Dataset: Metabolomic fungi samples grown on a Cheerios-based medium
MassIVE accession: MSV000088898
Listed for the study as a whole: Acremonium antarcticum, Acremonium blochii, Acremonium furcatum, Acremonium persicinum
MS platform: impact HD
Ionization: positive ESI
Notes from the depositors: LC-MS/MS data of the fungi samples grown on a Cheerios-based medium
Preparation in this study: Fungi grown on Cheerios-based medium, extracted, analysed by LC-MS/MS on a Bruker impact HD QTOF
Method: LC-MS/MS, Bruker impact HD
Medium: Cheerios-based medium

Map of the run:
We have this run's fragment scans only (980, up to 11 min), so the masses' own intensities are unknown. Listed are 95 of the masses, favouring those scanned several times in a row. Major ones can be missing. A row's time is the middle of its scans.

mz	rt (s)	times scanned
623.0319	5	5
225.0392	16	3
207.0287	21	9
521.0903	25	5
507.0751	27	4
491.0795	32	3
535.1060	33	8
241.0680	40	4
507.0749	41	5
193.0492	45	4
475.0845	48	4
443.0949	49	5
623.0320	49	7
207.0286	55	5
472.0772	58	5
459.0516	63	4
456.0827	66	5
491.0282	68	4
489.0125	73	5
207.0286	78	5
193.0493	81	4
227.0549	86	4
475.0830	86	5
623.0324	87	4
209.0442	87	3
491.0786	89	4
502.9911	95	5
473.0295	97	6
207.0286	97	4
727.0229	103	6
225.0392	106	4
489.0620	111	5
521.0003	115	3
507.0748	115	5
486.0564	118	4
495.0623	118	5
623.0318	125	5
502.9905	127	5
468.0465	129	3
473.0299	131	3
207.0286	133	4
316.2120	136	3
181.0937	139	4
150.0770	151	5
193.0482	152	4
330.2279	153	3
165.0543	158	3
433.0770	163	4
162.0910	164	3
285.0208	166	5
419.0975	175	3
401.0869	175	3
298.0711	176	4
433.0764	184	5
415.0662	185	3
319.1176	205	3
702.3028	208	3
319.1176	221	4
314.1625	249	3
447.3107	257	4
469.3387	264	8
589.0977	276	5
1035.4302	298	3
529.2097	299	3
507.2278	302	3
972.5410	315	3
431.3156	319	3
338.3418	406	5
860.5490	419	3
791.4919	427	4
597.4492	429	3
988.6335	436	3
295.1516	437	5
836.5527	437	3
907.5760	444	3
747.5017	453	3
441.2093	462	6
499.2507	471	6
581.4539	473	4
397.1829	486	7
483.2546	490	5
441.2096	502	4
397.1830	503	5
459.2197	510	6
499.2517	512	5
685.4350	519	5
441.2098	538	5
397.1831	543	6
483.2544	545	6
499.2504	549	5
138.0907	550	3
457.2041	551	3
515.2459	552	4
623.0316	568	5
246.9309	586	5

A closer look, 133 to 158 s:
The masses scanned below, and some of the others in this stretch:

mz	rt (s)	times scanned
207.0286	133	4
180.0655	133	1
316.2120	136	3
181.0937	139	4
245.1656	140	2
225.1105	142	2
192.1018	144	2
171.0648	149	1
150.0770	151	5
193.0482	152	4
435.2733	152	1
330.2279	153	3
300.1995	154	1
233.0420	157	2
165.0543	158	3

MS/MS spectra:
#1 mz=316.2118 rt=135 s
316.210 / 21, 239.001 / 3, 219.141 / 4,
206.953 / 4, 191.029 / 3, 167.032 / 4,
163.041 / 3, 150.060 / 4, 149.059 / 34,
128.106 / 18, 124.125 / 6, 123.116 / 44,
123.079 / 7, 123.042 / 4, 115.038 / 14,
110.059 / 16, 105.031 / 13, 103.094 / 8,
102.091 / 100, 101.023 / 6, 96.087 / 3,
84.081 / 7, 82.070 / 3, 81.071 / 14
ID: Fragments: 123.116 C9H15+, 102.091 C5H12NO+. C16H30NO5+; most likely C16H29NO5 as [M+H]+. No structure assigned. Confidence 0.87. Class: Fatty Acyls.
Candidates for C16H29NO5 [M+H]+, with the chance of each: COC(=O)CCC(=O)OCCN1C(C)(C)CC(O)CC1(C)C 0.21 | COC(=O)CCC(=O)OC1CC(C)(C)N(CCO)C(C)(C)C1 (in silico) 0.06 | not listed 0.73

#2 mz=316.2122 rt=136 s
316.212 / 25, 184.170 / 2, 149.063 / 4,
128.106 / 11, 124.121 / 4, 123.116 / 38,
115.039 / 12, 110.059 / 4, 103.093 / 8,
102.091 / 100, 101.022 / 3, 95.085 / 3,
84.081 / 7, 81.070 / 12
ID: Peaks explained: 123.116 C9H15+, 115.039 C5H7O3+, 102.091 C5H12NO+, 81.070 C6H9+. C16H30NO5+; most likely C16H29NO5 as [M+H]+. No structure assigned. Confidence 0.90. Class: Fatty Acyls.
Candidates for C16H29NO5 [M+H]+, with the chance of each: COC(=O)CCC(=O)OCCN1C(C)(C)CC(O)CC1(C)C 0.11 | CC1(C)CC(OC(=O)CCCC(=O)O)CC(C)(C)N1CCO (in silico) 0.03 | COC(=O)CCC(=O)OC1CC(C)(C)N(CCO)C(C)(C)C1 (in silico) 0.03 | not listed 0.83

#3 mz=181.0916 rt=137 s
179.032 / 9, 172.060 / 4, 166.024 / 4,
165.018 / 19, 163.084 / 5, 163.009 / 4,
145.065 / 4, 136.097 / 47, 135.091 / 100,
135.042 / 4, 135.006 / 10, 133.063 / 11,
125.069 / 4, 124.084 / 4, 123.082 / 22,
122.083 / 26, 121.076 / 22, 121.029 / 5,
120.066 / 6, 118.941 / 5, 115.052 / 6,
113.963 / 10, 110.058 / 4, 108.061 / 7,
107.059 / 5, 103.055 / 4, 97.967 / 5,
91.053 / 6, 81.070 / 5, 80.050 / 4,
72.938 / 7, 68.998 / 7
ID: Unknown.

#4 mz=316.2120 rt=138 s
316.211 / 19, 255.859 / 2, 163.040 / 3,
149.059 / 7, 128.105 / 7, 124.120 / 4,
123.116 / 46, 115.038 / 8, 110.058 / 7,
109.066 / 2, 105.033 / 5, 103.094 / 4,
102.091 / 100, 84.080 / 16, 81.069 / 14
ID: Fragments: 123.116 C9H15+, 102.091 C5H12NO+. C16H30NO5+; most likely C16H29NO5 as [M+H]+. No structure assigned. Confidence 0.89. Class: Fatty Acyls.
Candidates for C16H29NO5 [M+H]+, with the chance of each: COC(=O)CCC(=O)OCCN1C(C)(C)CC(O)CC1(C)C 0.11 | CC1(C)CC(OC(=O)CCCC(=O)O)CC(C)(C)N1CCO (in silico) 0.03 | COC(=O)CCC(=O)OC1CC(C)(C)N(CCO)C(C)(C)C1 (in silico) 0.03 | not listed 0.83

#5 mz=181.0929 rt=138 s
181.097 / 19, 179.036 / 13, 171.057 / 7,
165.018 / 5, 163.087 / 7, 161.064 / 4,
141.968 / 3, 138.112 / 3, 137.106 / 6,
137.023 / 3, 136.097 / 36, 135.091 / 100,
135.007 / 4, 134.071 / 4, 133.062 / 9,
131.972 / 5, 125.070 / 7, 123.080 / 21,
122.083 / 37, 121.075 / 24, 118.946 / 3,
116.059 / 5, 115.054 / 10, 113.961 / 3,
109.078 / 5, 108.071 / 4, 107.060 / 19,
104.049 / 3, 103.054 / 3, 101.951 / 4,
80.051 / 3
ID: No confident match or formula.

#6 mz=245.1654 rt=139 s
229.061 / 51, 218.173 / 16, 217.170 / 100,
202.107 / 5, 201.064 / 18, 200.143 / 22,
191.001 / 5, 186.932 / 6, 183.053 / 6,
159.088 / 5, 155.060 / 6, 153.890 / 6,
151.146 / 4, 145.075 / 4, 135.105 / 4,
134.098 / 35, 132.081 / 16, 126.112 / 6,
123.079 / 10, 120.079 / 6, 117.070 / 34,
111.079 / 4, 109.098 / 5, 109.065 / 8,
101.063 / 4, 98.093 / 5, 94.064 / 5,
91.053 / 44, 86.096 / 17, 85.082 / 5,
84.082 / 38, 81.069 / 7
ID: Mass differences fit CO to 217.170, CH3NO to 200.143. Fragments with one fitting formula: 132.081 C9H10N+, 109.065 C7H9O+, 86.096 C5H12N+. Possible markers: 86.096 (leucine or isoleucine immonium).

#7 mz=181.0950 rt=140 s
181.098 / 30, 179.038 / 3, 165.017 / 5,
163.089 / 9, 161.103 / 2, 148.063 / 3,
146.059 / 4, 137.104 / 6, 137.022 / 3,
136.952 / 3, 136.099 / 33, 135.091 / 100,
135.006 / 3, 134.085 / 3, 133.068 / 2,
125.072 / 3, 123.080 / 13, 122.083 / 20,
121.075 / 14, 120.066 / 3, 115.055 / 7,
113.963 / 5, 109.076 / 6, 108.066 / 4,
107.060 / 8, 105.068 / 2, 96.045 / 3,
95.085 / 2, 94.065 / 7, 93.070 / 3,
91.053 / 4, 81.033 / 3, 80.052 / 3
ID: Mass differences fit C2H4O2 to 121.075. Fragments with one fitting formula: 135.091 C8H11N2+, 123.080 C8H11O+, 109.076 C6H9N2+, 107.060 C6H7N2+.

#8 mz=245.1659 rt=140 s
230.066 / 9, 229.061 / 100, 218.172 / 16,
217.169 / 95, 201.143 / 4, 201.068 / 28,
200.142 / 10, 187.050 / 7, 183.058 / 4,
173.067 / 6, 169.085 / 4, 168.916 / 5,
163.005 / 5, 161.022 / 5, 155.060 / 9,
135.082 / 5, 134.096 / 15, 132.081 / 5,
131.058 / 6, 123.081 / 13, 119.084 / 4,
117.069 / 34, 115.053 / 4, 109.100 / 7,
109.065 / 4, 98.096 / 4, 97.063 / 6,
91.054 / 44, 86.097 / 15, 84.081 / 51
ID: Mass differences fit CO to 217.169. Fragments with one fitting formula: 134.096 C9H12N+, 91.054 C7H7+, 84.081 C5H10N+. Possible markers: 91.054 (benzyl or tropylium), 84.081 (lysine or pipecolate immonium).

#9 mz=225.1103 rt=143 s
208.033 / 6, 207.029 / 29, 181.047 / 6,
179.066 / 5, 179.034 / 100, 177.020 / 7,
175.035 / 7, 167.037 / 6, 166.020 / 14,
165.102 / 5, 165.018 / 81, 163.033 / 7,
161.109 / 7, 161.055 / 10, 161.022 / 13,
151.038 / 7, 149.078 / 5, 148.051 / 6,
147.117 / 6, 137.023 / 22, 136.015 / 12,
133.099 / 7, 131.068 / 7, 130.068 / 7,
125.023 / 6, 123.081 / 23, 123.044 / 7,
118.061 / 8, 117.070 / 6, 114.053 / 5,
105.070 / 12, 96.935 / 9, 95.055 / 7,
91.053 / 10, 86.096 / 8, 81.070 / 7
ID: Fragments with one fitting formula: 147.117 C11H15+, 123.044 C7H7O2+, 117.070 C9H9+, 105.070 C8H9+, 86.096 C5H12N+.

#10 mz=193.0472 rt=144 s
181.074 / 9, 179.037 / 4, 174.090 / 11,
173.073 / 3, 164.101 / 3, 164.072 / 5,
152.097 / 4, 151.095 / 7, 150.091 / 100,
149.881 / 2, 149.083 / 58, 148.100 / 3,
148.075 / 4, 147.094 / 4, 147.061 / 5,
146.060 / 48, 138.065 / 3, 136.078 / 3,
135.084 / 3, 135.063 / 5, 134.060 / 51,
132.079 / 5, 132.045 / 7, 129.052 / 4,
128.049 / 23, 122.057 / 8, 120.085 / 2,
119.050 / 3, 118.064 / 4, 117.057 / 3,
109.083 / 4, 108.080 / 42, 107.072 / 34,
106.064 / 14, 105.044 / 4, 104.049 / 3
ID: Best ion formula, uncertain: C8H10NaO4+. This ion alone may not settle the call. Some main peaks are unassigned, so the spectrum may be mixed.

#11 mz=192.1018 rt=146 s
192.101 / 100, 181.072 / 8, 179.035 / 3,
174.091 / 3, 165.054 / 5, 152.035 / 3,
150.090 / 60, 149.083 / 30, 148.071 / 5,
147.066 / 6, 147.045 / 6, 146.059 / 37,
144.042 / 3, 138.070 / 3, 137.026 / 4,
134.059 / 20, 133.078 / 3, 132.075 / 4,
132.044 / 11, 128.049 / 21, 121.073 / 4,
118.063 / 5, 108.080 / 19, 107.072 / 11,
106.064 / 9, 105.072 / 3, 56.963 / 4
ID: Peaks explained: 150.090 C9H12NO+, 146.059 C9H8NO+, 134.059 C8H8NO+, 132.044 C8H6NO+, 128.049 C9H6N+, 108.080 C7H10N+. Composition C11H14NO2+; not identified further. Confidence 1.00.

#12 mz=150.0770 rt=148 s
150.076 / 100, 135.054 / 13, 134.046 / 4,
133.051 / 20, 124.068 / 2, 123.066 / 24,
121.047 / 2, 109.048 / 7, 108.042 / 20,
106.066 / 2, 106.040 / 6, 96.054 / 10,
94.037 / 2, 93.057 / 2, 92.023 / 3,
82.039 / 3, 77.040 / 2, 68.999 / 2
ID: Fragment formulas: 133.051 C6H5N4+, 123.066 C5H7N4+. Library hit: 3-methyladenine; C6H7N5; [M+H]+; Cn1cnc(N)c2ncnc1-2. Alternative with the same formula: Cn1cnc(=N)c2[nH]cnc21. Compound class: Imidazopyrimidines.

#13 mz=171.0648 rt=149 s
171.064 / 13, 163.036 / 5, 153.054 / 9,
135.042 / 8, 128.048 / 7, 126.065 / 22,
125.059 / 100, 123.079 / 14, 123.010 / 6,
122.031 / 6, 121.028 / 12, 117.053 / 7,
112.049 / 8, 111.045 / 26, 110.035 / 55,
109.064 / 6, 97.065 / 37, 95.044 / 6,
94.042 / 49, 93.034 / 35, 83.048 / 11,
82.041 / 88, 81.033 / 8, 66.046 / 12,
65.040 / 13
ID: Assigned product ions: 125.059 C7H9O2+, 97.065 C6H9O+. C8H11O4+; most likely C8H10O4 as [M+H]+. No structure assigned. Confidence 0.98.
Candidates for C8H10O4 [M+H]+, with the chance of each: Penicillic acid, C=C(C)C(=O)C(=CC(=O)O)OC 0.46 | 5-hydroxy-4-methoxy-5-prop-1-en-2-ylfuran-2-one, C=C(C)C1(O)OC(=O)C=C1OC 0.08 | Aspersclerotiorone G, C=C(OC)C1(O)OC(=O)C=C1C 0.06 | 3-methoxy-6,6-dimethylpyran-2,5-dione, COC1=CC(=O)C(C)(C)OC1=O 0.05 | not listed 0.35

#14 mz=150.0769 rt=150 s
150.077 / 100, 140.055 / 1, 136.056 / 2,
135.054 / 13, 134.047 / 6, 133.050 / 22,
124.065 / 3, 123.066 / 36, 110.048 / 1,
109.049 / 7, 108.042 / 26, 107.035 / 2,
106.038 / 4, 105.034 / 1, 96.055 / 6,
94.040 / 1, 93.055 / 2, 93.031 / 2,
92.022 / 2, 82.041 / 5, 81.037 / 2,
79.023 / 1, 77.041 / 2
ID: Fragment formulas: 133.050 C6H5N4+, 123.066 C5H7N4+. Neutral formula C6H7N5 ([M+H]+); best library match 3-methyladenine, SMILES Cn1cnc(N)c2ncnc1-2. The spectrum does not separate it from Cn1cnc(=N)c2[nH]cnc21. Class: Organoheterocyclic compounds > Imidazopyrimidines.

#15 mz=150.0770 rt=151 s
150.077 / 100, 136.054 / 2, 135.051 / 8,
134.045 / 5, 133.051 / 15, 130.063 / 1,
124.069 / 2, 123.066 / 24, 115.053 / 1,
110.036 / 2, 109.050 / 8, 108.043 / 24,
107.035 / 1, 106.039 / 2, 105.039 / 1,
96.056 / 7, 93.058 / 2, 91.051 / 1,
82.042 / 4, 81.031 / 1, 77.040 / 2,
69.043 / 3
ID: Fragments: 134.045 C5H4N5+, 133.051 C6H5N4+, 123.066 C5H7N4+, 109.050 C4H5N4+, 106.039 C5H4N3+, 96.056 C4H6N3+. [M+H]+ of 3-methyladenine (C6H7N5); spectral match. c1nc(N)c2ncnc-2n1C The isomer Cn1cnc(=N)c2[nH]cnc21 fits about as well. (Organoheterocyclic compounds / Imidazopyrimidines)

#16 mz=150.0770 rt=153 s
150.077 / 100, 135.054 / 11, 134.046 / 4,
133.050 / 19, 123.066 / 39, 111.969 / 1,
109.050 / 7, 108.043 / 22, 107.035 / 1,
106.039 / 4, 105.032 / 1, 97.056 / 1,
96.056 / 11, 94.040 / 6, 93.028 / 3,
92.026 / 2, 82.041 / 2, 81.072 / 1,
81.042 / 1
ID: Losses: H3N (ammonia) to 133.050, CHN (hydrogen cyanide) to 123.066. [M+H]+ of 3-methyladenine (C6H7N5); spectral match. c1nc2c(N)ncn(C)c-2n1 Ambiguous: Cn1cnc(=N)c2[nH]cnc21 fits too. Class: Imidazopyrimidines.

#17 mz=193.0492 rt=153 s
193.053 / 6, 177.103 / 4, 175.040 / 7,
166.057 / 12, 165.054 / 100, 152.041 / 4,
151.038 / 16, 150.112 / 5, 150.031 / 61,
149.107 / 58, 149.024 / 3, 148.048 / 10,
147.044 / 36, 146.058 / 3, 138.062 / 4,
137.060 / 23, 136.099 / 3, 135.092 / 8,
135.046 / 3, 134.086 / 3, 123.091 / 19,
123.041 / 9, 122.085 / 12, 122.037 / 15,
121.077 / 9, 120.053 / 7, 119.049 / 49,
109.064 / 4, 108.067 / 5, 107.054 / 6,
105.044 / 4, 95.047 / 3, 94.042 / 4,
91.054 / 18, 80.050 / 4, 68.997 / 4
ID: Composition C10H9O4+; not identified further. This ion alone may not settle the call. Confidence 0.97.

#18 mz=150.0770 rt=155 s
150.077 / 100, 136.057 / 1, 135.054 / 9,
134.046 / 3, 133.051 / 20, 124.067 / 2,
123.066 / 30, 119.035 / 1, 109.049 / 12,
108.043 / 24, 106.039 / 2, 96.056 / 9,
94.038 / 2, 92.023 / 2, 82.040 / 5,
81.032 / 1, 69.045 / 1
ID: Neutral losses: H3N (ammonia) to 133.051, CHN (hydrogen cyanide) to 123.066. [M+H]+ of 3-methyladenine (C6H7N5); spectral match. Cn1cnc(N)c2ncnc1-2 Alternative with the same formula: Cn1cnc(=N)c2[nH]cnc21. Belongs to Organoheterocyclic compounds > Imidazopyrimidines.

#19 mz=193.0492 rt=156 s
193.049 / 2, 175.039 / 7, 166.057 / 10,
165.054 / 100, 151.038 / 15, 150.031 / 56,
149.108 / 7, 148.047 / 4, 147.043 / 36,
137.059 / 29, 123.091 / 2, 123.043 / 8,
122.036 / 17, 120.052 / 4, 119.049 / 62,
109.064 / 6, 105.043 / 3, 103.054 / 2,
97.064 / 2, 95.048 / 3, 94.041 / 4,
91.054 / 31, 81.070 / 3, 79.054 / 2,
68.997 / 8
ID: Fragment formulas: 165.054 C9H9O3+, 147.043 C9H7O2+, 119.049 C8H7O+. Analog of 4,6,8-trihydroxy-3-methyl-3,4-dihydroisochromen-1-one (CC1OC(=O)c2c(O)cc(O)cc2C1O); mass difference -18.0106, -H2O. Ion formula C10H9O4+. The formula is firmer than the structure.

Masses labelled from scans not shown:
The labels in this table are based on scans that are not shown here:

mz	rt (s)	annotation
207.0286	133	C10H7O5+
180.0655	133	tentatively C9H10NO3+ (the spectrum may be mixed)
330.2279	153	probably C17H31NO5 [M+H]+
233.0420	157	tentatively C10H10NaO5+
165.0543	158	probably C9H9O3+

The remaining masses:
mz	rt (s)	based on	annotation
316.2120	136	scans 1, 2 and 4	probably C16H29NO5 [M+H]+
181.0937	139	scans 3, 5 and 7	unassigned
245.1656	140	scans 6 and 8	unassigned
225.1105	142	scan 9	unassigned
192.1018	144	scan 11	C11H14NO2+
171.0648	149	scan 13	probably C8H10O4 [M+H]+
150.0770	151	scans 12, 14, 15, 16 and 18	putatively 3-methyladenine or an isomer, C6H7N5 [M+H]+
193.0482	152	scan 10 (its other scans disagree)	tentatively C8H10NaO4+ (the spectrum may be mixed)
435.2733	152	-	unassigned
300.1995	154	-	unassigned